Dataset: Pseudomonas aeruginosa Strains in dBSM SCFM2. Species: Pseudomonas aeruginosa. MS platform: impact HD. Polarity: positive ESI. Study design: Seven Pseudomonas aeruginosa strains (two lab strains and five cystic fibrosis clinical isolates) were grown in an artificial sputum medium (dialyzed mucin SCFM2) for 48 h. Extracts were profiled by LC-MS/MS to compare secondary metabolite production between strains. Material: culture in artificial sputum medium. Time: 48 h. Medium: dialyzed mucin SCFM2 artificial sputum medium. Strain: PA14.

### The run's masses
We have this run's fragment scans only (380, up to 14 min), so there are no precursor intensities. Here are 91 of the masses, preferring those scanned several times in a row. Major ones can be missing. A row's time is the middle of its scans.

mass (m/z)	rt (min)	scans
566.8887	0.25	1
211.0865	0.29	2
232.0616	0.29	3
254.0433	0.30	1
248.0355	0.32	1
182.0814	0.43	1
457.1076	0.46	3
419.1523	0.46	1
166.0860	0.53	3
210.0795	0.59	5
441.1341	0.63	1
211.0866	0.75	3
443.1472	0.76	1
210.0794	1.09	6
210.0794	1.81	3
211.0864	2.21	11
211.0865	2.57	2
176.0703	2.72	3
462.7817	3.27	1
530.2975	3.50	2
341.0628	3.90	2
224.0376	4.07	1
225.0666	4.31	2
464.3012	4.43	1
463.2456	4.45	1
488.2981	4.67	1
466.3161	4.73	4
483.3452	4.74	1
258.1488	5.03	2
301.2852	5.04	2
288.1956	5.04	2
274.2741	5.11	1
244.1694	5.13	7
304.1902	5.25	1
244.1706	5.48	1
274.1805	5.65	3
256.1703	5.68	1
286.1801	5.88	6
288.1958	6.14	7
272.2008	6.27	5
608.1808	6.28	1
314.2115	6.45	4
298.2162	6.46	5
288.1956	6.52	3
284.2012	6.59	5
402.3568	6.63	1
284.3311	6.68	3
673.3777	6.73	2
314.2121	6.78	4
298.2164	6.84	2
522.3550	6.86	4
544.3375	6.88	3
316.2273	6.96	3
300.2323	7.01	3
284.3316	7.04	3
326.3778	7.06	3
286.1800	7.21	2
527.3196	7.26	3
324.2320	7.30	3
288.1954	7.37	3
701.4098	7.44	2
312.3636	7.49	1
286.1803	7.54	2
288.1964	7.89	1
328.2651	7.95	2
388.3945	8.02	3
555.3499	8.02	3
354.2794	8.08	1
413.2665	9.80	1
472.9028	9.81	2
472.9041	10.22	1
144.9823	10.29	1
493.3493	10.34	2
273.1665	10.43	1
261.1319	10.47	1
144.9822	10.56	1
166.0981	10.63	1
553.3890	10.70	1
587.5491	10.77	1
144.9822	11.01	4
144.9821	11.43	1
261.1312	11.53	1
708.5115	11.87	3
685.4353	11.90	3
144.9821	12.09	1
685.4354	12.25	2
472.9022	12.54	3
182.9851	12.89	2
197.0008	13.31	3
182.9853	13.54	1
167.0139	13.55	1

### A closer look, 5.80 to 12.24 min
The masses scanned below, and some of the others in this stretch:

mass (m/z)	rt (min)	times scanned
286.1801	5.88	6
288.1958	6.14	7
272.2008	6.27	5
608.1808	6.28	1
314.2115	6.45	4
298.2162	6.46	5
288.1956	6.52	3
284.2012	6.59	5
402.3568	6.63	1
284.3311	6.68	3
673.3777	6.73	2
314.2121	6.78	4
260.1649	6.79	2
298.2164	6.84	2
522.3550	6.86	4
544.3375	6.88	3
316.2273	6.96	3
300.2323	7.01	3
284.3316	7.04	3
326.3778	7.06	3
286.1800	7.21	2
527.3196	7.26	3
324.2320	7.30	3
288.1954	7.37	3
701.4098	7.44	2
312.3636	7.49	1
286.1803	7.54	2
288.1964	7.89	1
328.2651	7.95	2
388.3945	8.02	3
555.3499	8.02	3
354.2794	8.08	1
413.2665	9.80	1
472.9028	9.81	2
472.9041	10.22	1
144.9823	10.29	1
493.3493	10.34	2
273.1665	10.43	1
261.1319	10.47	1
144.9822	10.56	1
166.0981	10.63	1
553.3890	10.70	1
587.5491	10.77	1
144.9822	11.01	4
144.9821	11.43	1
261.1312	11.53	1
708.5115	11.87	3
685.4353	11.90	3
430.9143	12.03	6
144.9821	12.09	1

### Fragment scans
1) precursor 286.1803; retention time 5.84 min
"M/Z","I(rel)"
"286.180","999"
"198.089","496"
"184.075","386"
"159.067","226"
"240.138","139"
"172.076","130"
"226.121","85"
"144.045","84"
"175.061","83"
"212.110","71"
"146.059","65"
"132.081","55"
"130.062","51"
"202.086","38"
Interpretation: Mass differences fit C2H6O to 240.138. Small ions: 132.081 C9H10N+.

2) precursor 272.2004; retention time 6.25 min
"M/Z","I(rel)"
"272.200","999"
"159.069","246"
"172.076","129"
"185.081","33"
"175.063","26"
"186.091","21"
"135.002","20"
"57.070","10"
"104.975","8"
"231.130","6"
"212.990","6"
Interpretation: The ion is C18H26NO+. This scan alone may not settle the call.

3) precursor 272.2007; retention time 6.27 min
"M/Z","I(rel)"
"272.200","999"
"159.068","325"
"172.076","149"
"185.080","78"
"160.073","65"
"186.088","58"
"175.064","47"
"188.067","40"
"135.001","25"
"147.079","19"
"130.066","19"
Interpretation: Ion C18H26NO+, likely [M+H]+ of C18H25NO; structure open. Class: Quinolines and derivatives. This scan alone may not settle the call.
Chance of each structure for C18H25NO [M+H]+: 2-Nonylquinolin-4(1h)-One, CCCCCCCCCc1cc(=O)c2ccccc2[nH]1: 0.21 | not listed: 0.79
Peak formulas, by exact mass: 130.066: C9H8N+ (loss of C9H18O) | 147.079: C10H11O+ (loss of C8H15N) | 159.068: C10H9NO+• | 172.076: C11H10NO+ (loss of C7H16) | 272.200: C18H26NO+ (precursor)

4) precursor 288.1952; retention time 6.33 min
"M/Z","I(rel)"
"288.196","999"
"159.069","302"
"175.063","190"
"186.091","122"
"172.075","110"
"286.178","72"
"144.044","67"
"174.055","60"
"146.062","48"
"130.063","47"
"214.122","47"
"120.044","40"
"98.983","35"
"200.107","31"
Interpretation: The ion is C18H26NO2+. Class: Quinolines and derivatives.
Peak formulas, by exact mass: 120.044: C7H6NO+ (loss of C11H20O) | 144.044: C9H6NO+ (loss of C9H20O) | 172.075: C11H10NO+ (loss of C7H16O) | 174.055: C10H8NO2+ (loss of C8H18) | 175.063: C10H9NO2+• | 186.091: C12H12NO+ (loss of C6H14O) | 200.107: C13H14NO+ (loss of C5H12O) | 214.122: C14H16NO+ (loss of C4H10O) | 288.196: C18H26NO2+ (precursor)

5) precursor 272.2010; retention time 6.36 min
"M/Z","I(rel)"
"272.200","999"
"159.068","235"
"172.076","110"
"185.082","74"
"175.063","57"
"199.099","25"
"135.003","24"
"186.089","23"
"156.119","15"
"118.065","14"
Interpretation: The ion is C18H26NO+. This scan alone may not settle the call.

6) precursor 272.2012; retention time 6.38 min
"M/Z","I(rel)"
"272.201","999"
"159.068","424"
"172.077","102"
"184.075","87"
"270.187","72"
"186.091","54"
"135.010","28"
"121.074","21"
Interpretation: Ion C18H26NO+, likely [M+H]+ of C18H25NO; structure open. Class: Quinolines and derivatives. This scan alone may not settle the call.
Chance of each structure for C18H25NO [M+H]+: 2-Nonylquinolin-4(1h)-One, CCCCCCCCCc1cc(=O)c2ccccc2[nH]1: 0.28 | not listed: 0.72
Peak formulas, by exact mass: 159.068: C10H9NO+• | 186.091: C12H12NO+ (loss of C6H14) | 272.201: C18H26NO+ (precursor)

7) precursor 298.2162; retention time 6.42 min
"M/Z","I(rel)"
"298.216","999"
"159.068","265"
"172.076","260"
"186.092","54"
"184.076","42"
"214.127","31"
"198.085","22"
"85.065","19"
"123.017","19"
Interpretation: Ion C20H28NO+, likely [M+H]+ of C20H27NO; structure open. Class: Quinolines and derivatives. This scan alone may not settle the call.
Chance of each structure for C20H27NO [M+H]+: 2-[(Z)-undec-4-enyl]-1H-quinolin-4-one, CCCCCCC=CCCCc1cc(=O)c2ccccc2[nH]1: 0.17 | not listed: 0.83
Peak formulas, by exact mass: 85.065: C5H9O+ | 159.068: C10H9NO+• | 172.076: C11H10NO+ (loss of C9H18) | 184.076: C12H10NO+ (loss of C8H18) | 298.216: C20H28NO+ (precursor)

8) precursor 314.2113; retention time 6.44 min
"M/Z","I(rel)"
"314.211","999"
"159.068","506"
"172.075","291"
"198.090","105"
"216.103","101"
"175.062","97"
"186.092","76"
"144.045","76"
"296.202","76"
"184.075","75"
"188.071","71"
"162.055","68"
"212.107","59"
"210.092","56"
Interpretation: Ion C20H28NO2+, likely [M+H]+ of C20H27NO2; structure open. Class: Quinolines and derivatives.
Chance of each structure for C20H27NO2 [M+H]+: 2-((Z)-undec-4'-enyl)-4-hydroxyquinoline N-oxide, CCCCCCC=CCCCc1cc(O)c2ccccc2[n+]1[O-]: 0.44 | not listed: 0.56
Peak formulas, by exact mass: 159.068: C10H9NO+• | 162.055: C9H8NO2+ (loss of C11H20) | 172.075: C11H10NO+ (loss of C9H18O) | 175.062: C10H9NO2+• | 184.075: C12H10NO+ (loss of C8H18O) | 186.092: C12H12NO+ (loss of C8H16O) | 188.071: C11H10NO2+ (loss of C9H18) | 212.107: C14H14NO+ (loss of C6H14O) | 314.211: C20H28NO2+ (precursor)

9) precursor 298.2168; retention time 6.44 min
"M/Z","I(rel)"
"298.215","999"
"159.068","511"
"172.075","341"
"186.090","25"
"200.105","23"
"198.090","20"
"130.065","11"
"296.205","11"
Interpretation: Tentatively CCCCCCCCC=CCc1cc(=O)c2ccccc2[nH]1 or a related isomer (C20H27NO, [M+H]+). Class: Quinolines and derivatives.
Peak formulas, by exact mass: 159.068: C10H9NO+• | 172.075: C11H10NO+ (loss of C9H18) | 186.090: C12H12NO+ (loss of C8H16) | 298.215: C20H28NO+ (precursor)

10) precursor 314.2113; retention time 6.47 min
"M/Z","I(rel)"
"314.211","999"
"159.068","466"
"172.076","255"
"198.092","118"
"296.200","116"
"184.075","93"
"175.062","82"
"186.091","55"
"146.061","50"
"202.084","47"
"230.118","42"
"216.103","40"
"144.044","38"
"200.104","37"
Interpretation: Ion C20H28NO2+, likely [M+H]+ of C20H27NO2; structure open. Class: Quinolines and derivatives.
Chance of each structure for C20H27NO2 [M+H]+: 2-((Z)-undec-4'-enyl)-4-hydroxyquinoline N-oxide, CCCCCCC=CCCCc1cc(O)c2ccccc2[n+]1[O-]: 0.44 | not listed: 0.56
Peak formulas, by exact mass: 144.044: C9H6NO+ (loss of C11H22O) | 159.068: C10H9NO+• | 172.076: C11H10NO+ (loss of C9H18O) | 175.062: C10H9NO2+• | 184.075: C12H10NO+ (loss of C8H18O) | 186.091: C12H12NO+ (loss of C8H16O) | 198.092: C13H12NO+ (loss of C7H16O) | 230.118: C14H16NO2+ (loss of C6H12) | 296.200: C20H26NO+ (loss of H2O) | 314.211: C20H28NO2+ (precursor)

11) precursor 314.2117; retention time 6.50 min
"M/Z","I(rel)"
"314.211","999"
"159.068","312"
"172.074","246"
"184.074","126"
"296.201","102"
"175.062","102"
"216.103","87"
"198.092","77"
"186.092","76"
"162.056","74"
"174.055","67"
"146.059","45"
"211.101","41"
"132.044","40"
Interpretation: Mass differences fit H2O to 296.201.

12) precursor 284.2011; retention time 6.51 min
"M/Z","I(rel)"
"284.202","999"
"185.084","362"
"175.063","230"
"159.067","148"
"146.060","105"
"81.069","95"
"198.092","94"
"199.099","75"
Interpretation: Best ion formula, uncertain: C19H26NO+.
Chance of each structure for C19H25NO [M+H]+: 3-methyl-2-[(E)-non-2-enyl]-1H-quinolin-4-one, CCCCCCC=CCc1[nH]c2ccccc2c(=O)c1C: 0.22 | 4-(6-octyl-3-pyridinyl)phenol, CCCCCCCCc1ccc(-c2ccc(O)cc2)cn1: 0.07 | N-heptyl-4-phenoxyaniline, CCCCCCCNc1ccc(Oc2ccccc2)cc1: 0.05 | 5-heptyl-2-(4-methoxyphenyl)pyridine, CCCCCCCc1ccc(-c2ccc(OC)cc2)nc1: 0.03 | not listed: 0.63
Peak formulas, by exact mass: 81.069: C6H9+ | 146.060: C9H8NO+ (loss of C10H18) | 159.067: C10H9NO+• | 185.084: C12H11NO+• | 198.092: C13H12NO+ (loss of C6H14) | 199.099: C13H13NO+• | 284.202: C19H26NO+ (precursor)

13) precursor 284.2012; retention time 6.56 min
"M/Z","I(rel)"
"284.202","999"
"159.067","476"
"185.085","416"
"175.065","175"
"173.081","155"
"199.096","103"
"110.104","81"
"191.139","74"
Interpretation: Best ion formula, uncertain: C19H26NO+.

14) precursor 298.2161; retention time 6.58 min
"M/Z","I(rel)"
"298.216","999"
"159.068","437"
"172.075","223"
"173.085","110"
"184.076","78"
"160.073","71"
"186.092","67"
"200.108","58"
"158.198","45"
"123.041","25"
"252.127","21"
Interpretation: Ion C20H28NO+, likely [M+H]+ of C20H27NO; structure open. Class: Quinolines and derivatives. This scan alone may not settle the call.
Chance of each structure for C20H27NO [M+H]+: 2-undec-3-enyl-1H-quinolin-4-one, CCCCCCCC=CCCc1cc(=O)c2ccccc2[nH]1: 0.21 | 1-ethyl-2-[(E)-non-1-enyl]quinolin-4-one, CCCCCCCC=Cc1cc(=O)c2ccccc2n1CC: 0.03 | not listed: 0.76
Peak formulas, by exact mass: 159.068: C10H9NO+• | 172.075: C11H10NO+ (loss of C9H18) | 184.076: C12H10NO+ (loss of C8H18) | 298.216: C20H28NO+ (precursor)

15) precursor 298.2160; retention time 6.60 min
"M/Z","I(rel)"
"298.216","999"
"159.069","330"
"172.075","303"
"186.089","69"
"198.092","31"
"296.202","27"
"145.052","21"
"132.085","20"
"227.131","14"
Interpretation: The ion is C20H28NO+. This scan alone may not settle the call.

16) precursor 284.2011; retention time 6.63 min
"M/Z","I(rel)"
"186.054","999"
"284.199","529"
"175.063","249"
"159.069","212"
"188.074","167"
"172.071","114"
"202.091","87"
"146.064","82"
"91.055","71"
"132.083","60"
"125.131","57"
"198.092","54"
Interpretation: Best ion formula, uncertain: C19H26NO+. This scan alone may not settle the call. Much of the strong signal is not assigned to this ion.

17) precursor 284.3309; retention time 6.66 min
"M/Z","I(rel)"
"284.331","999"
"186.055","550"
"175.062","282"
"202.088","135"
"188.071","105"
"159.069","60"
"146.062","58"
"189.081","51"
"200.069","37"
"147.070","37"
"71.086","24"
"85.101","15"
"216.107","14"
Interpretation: Best ion formula, uncertain: C19H42N+. Much of the strong signal is not assigned to this ion.

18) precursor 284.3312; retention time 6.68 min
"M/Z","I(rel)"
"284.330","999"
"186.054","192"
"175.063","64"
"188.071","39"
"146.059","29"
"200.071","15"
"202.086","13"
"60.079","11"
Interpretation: Best ion formula, uncertain: C19H42N+.

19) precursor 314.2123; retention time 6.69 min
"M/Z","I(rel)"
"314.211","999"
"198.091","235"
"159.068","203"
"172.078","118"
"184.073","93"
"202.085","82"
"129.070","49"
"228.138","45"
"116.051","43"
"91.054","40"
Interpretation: Small ions: 129.070 C10H9+, 91.054 C7H7+. Often a marker: 91.054 (benzyl or tropylium); isomers are possible.

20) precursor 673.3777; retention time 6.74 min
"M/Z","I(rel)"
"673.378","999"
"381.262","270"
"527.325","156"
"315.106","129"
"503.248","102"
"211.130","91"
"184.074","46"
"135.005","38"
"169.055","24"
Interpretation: Tentatively Rha-Rha-C10-C10, CCCCCCCC(CC(=O)O)OC(=O)CC(CCCCCCC)OC1OC(C)C(O)C(O)C1OC1OC(C)C(O)C(O)C1O or a related isomer (C32H58O13, [M+Na]+). Class: Fatty Acyls.
Peak formulas, by exact mass: 135.005: C5H4NaO3+ | 211.130: C10H20NaO3+ | 315.106: C14H19O8+ | 503.248: C24H39O11+ | 673.378: C32H58NaO13+ (precursor)

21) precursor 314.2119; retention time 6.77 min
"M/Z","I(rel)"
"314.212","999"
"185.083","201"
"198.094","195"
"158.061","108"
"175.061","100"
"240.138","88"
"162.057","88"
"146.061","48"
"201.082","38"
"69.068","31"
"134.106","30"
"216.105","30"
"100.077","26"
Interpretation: Best ion formula, uncertain: C20H28NO2+.

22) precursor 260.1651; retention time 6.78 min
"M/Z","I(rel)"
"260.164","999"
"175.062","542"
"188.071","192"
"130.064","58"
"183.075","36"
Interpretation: Tentatively 2-heptyl-3-hydroxy-4(1H)-Quinolone, CCCCCCCc1nc2ccccc2c(O)c1O (C16H21NO2, [M+H]+). Class: Quinolines and derivatives.
Chance of each structure for C16H21NO2 [M+H]+: 2-heptyl-3-hydroxy-4(1H)-Quinolone, CCCCCCCc1nc2ccccc2c(O)c1O: 0.65 | not listed: 0.35
Peak formulas, by exact mass: 175.062: C10H9NO2+• | 188.071: C11H10NO2+ (loss of C5H12) | 260.164: C16H22NO2+ (precursor)

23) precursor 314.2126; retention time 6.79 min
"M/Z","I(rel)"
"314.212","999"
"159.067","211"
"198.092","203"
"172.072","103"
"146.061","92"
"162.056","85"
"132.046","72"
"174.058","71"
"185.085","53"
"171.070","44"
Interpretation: Best ion formula, uncertain: C20H28NO2+. This scan alone may not settle the call.

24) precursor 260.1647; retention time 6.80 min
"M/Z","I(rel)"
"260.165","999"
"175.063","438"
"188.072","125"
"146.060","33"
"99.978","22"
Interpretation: Tentatively 2-heptyl-3-hydroxy-4(1H)-Quinolone, CCCCCCCc1nc2ccccc2c(O)c1O (C16H21NO2, [M+H]+). Class: Quinolines and derivatives.
Chance of each structure for C16H21NO2 [M+H]+: 2-heptyl-3-hydroxy-4(1H)-Quinolone, CCCCCCCc1nc2ccccc2c(O)c1O: 0.69 | not listed: 0.31
Peak formulas, by exact mass: 146.060: C9H8NO+ (loss of C7H14O) | 175.063: C10H9NO2+• | 260.165: C16H22NO2+ (precursor)

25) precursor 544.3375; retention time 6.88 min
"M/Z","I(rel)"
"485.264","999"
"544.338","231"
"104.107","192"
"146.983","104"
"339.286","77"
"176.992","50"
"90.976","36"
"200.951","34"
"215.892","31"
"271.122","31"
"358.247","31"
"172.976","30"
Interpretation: Ion C26H52NNaO7P+, likely [M+Na]+ of C26H52NO7P; structure open. Class: Glycerophospholipids.
Peak formulas, by exact mass: 104.107: C5H14NO+ | 176.992: C3H7NaO5P+ | 339.286: C19H40NaO3+ | 485.264: C23H43NaO7P+ (loss of C3H9N) | 544.338: C26H52NNaO7P+ (precursor)

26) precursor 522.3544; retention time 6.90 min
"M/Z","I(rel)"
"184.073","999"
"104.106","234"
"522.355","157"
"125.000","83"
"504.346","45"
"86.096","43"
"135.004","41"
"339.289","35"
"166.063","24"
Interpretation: Comes out with scan 25, and together they fit one molecule, C26H52NO7P, as [M+Na]+ there and [M+H]+ here. lysophosphatidylcholine; LPC 18:1; C26H52NO7P; [M+H]+.
Peak formulas, by exact mass: 86.096: C5H12N+ | 104.106: C5H14NO+ | 125.000: C2H6O4P+ | 184.073: C5H15NO4P+ | 504.346: C26H51NO6P+ (loss of H2O) | 522.355: C26H53NO7P+ (precursor)

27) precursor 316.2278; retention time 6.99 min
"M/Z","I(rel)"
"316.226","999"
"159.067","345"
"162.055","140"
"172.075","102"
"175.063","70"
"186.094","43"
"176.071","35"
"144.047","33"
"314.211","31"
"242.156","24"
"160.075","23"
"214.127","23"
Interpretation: Ion C20H30NO2+, likely [M+H]+ of C20H29NO2; structure open. Class: Quinolines and derivatives.
Chance of each structure for C20H29NO2 [M+H]+: 1-hydroxy-2-undecylquinolin-4-one, CCCCCCCCCCCc1cc(=O)c2ccccc2n1O: 0.47 | not listed: 0.53
Peak formulas, by exact mass: 159.067: C10H9NO+• | 160.075: C10H10NO+ (loss of C10H20O) | 162.055: C9H8NO2+ (loss of C11H22) | 172.075: C11H10NO+ (loss of C9H20O) | 175.063: C10H9NO2+• | 176.071: C10H10NO2+ (loss of C10H20) | 316.226: C20H30NO2+ (precursor)

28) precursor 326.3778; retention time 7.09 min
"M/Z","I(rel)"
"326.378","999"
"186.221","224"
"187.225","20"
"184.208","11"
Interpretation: Didecyl-dimethylammonium, CCCCCCCCCC[N+](C)(C)CCCCCCCCCC or a close isomer (C22H48N, [M]+). Class: Organonitrogen compounds.
Peak formulas, by exact mass: 186.221: C12H28N+ (loss of C10H20) | 326.378: C22H48N+ (precursor)

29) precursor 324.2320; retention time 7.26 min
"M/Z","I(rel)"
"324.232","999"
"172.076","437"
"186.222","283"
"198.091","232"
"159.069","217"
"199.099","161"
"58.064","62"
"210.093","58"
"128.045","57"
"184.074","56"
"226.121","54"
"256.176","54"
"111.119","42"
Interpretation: The ion is C22H30NO+. Class: Quinolines and derivatives.
Peak formulas, by exact mass: 172.076: C11H10NO+ (loss of C11H20) | 198.091: C13H12NO+ (loss of C9H18) | 199.099: C13H13NO+• | 226.121: C15H16NO+ (loss of C7H14) | 324.232: C22H30NO+ (precursor)

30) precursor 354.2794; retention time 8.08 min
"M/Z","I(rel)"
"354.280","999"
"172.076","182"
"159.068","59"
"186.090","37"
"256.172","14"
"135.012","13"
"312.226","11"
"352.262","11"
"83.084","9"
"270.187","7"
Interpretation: Ion C24H36NO+, likely [M+H]+ of C24H35NO; structure open. Class: Quinolines and derivatives.
Chance of each structure for C24H35NO [M+H]+: CCCCCCCCC=CCCCCCc1cc(=O)c2ccccc2[nH]1 (in silico): 0.12 | not listed: 0.88
Peak formulas, by exact mass: 159.068: C10H9NO+• | 172.076: C11H10NO+ (loss of C13H26) | 354.280: C24H36NO+ (precursor)

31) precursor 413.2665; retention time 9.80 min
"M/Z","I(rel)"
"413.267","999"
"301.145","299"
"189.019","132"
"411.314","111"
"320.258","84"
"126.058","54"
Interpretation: Ion C24H38NaO4+, likely [M+Na]+ of C24H38O4; structure open.

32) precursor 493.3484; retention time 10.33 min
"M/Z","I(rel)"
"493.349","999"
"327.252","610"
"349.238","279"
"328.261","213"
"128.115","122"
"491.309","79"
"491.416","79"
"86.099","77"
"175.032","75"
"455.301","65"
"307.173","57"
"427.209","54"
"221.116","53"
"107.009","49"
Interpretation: Best ion formula, uncertain: C27H50NaO6+.
Peak formulas, by exact mass: 221.116: C13H17O3+ | 327.252: C19H35O4+ (loss of C8H15NaO2) | 493.349: C27H50NaO6+ (precursor)

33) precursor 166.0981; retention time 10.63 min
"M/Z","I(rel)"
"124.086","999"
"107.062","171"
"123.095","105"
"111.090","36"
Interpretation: Ion C8H12N3O+, likely [M+H]+ of C8H11N3O; structure open.
Chance of each structure for C8H11N3O [M+H]+: N-(4,6-dimethylpyrimidin-2-yl)acetamide, CC(=O)Nc1nc(C)cc(C)n1: 0.19 | not listed: 0.81
Peak formulas, by exact mass: 124.086: C6H10N3+ (loss of C2H2O)

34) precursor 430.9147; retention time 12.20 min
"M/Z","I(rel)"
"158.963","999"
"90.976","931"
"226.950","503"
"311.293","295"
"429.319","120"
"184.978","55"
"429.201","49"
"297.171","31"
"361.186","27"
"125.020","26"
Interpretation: Likely salt cluster ion.

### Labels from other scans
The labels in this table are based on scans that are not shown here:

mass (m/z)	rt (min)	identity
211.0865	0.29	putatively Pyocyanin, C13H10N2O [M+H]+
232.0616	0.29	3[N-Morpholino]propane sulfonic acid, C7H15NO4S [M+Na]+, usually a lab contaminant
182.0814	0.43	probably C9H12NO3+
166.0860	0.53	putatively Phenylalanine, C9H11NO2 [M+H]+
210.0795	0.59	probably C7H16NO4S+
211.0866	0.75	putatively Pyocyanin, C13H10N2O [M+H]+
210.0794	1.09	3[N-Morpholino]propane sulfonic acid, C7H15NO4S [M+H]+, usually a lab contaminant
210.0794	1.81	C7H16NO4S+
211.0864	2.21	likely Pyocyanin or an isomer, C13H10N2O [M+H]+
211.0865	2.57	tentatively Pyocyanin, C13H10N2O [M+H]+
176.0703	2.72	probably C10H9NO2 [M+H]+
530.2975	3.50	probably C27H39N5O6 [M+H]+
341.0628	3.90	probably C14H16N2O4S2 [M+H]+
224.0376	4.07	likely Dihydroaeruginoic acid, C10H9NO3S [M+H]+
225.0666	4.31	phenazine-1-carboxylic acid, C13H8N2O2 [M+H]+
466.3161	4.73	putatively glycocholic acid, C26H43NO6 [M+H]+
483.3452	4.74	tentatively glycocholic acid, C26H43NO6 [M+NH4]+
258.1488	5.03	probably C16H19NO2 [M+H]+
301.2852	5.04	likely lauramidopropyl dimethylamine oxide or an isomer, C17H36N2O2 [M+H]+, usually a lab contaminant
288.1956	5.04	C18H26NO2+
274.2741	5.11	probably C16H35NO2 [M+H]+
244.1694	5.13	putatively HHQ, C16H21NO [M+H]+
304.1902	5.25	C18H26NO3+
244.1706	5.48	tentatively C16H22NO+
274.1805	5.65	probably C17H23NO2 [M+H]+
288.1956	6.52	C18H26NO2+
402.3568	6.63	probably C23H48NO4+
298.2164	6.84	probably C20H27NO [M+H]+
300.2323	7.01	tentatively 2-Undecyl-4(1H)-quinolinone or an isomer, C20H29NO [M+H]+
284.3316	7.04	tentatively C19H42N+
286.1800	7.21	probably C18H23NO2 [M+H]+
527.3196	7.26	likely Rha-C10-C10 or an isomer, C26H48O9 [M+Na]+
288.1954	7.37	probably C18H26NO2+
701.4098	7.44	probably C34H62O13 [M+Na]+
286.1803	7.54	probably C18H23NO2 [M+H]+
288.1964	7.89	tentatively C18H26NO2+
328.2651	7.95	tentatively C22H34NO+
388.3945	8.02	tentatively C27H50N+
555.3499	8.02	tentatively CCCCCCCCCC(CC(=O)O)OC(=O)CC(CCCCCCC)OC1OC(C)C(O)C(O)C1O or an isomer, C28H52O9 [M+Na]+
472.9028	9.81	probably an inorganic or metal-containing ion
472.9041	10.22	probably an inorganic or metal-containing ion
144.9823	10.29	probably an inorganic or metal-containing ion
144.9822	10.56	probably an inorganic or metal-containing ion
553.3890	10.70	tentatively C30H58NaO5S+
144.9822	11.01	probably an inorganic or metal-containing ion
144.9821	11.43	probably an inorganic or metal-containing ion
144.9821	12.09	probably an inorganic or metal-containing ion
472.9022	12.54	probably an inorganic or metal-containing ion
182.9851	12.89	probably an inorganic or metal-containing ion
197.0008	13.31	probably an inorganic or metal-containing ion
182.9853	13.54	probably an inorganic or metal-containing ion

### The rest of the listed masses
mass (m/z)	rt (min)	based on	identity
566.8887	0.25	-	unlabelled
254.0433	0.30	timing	probably [M+2Na-H]+ of the molecule that gives 232.0616 (3[N-Morpholino]propane sulfonic acid), usually a lab contaminant
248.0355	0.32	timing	probably [M+K]+ of the molecule that gives 232.0616 (3[N-Morpholino]propane sulfonic acid), usually a lab contaminant
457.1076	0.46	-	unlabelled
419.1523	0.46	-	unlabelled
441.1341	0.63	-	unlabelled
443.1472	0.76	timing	probably [2M+Na]+ of the molecule that gives 211.0866 (putatively Pyocyanin)
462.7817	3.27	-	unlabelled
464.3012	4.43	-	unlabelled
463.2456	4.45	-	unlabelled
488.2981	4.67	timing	probably [M+Na]+ of the molecule that gives 466.3161 (putatively glycocholic acid)
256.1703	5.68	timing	probably [M+H-H2O]+ of the molecule that gives 274.1805 (C17H23NO2)
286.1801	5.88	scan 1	unlabelled
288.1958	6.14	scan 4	C18H26NO2+
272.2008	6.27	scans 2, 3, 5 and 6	probably C18H25NO [M+H]+
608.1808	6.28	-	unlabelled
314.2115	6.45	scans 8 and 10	probably C20H27NO2 [M+H]+
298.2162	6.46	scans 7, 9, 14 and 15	tentatively CCCCCCCCC=CCc1cc(=O)c2ccccc2[nH]1 or an isomer, C20H27NO [M+H]+
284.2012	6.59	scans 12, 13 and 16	tentatively C19H26NO+
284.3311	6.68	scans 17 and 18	tentatively C19H42N+ (the spectrum may be mixed)
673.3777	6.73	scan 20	tentatively Rha-Rha-C10-C10 or an isomer, C32H58O13 [M+Na]+
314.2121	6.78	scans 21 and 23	tentatively C20H28NO2+
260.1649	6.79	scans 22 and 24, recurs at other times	tentatively 2-heptyl-3-hydroxy-4(1H)-Quinolone, C16H21NO2 [M+H]+ (perhaps background, or a peak's tail)
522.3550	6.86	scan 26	LPC 18:1, C26H52NO7P [M+H]+
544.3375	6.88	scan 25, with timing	probably [M+Na]+ of the molecule that gives 522.3550 (LPC 18:1)
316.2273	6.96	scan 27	probably C20H29NO2 [M+H]+
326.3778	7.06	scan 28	Didecyl-dimethylammonium or an isomer, C22H48N [M]+, usually a lab contaminant
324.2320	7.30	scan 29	C22H30NO+
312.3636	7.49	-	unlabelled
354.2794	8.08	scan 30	probably C24H35NO [M+H]+
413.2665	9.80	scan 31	probably C24H38O4 [M+Na]+
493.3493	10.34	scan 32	tentatively C27H50NaO6+
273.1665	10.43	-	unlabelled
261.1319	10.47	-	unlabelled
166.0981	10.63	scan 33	probably C8H11N3O [M+H]+
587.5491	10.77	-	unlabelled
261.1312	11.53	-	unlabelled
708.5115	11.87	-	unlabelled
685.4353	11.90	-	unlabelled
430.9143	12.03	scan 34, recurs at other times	probably a salt cluster ion (perhaps background, or a peak's tail)
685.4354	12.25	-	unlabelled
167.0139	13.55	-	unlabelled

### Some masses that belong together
- At 0.29 min, 3 masses probably come from one molecule, 3[N-Morpholino]propane sulfonic acid (C7H15NO4S), usually a lab contaminant: 232.0616 [M+Na]+, 248.0355 [M+K]+ and 254.0433 [M+2Na-H]+.
- At 0.75 min, 2 masses probably come from one molecule, putatively Pyocyanin (C13H10N2O): 211.0866 [M+H]+ and 443.1472 [2M+Na]+.
- At 4.73 min, 2 masses probably come from one molecule, putatively glycocholic acid (C26H43NO6): 466.3161 [M+H]+ and 488.2981 [M+Na]+.
- At 5.65 min, 2 masses probably come from one molecule, C17H23NO2: 274.1805 [M+H]+ and 256.1703 [M+H-H2O]+.
- At 6.86 min, 2 masses probably come from one molecule, LPC 18:1 (C26H52NO7P): 522.3550 [M+H]+ and 544.3375 [M+Na]+.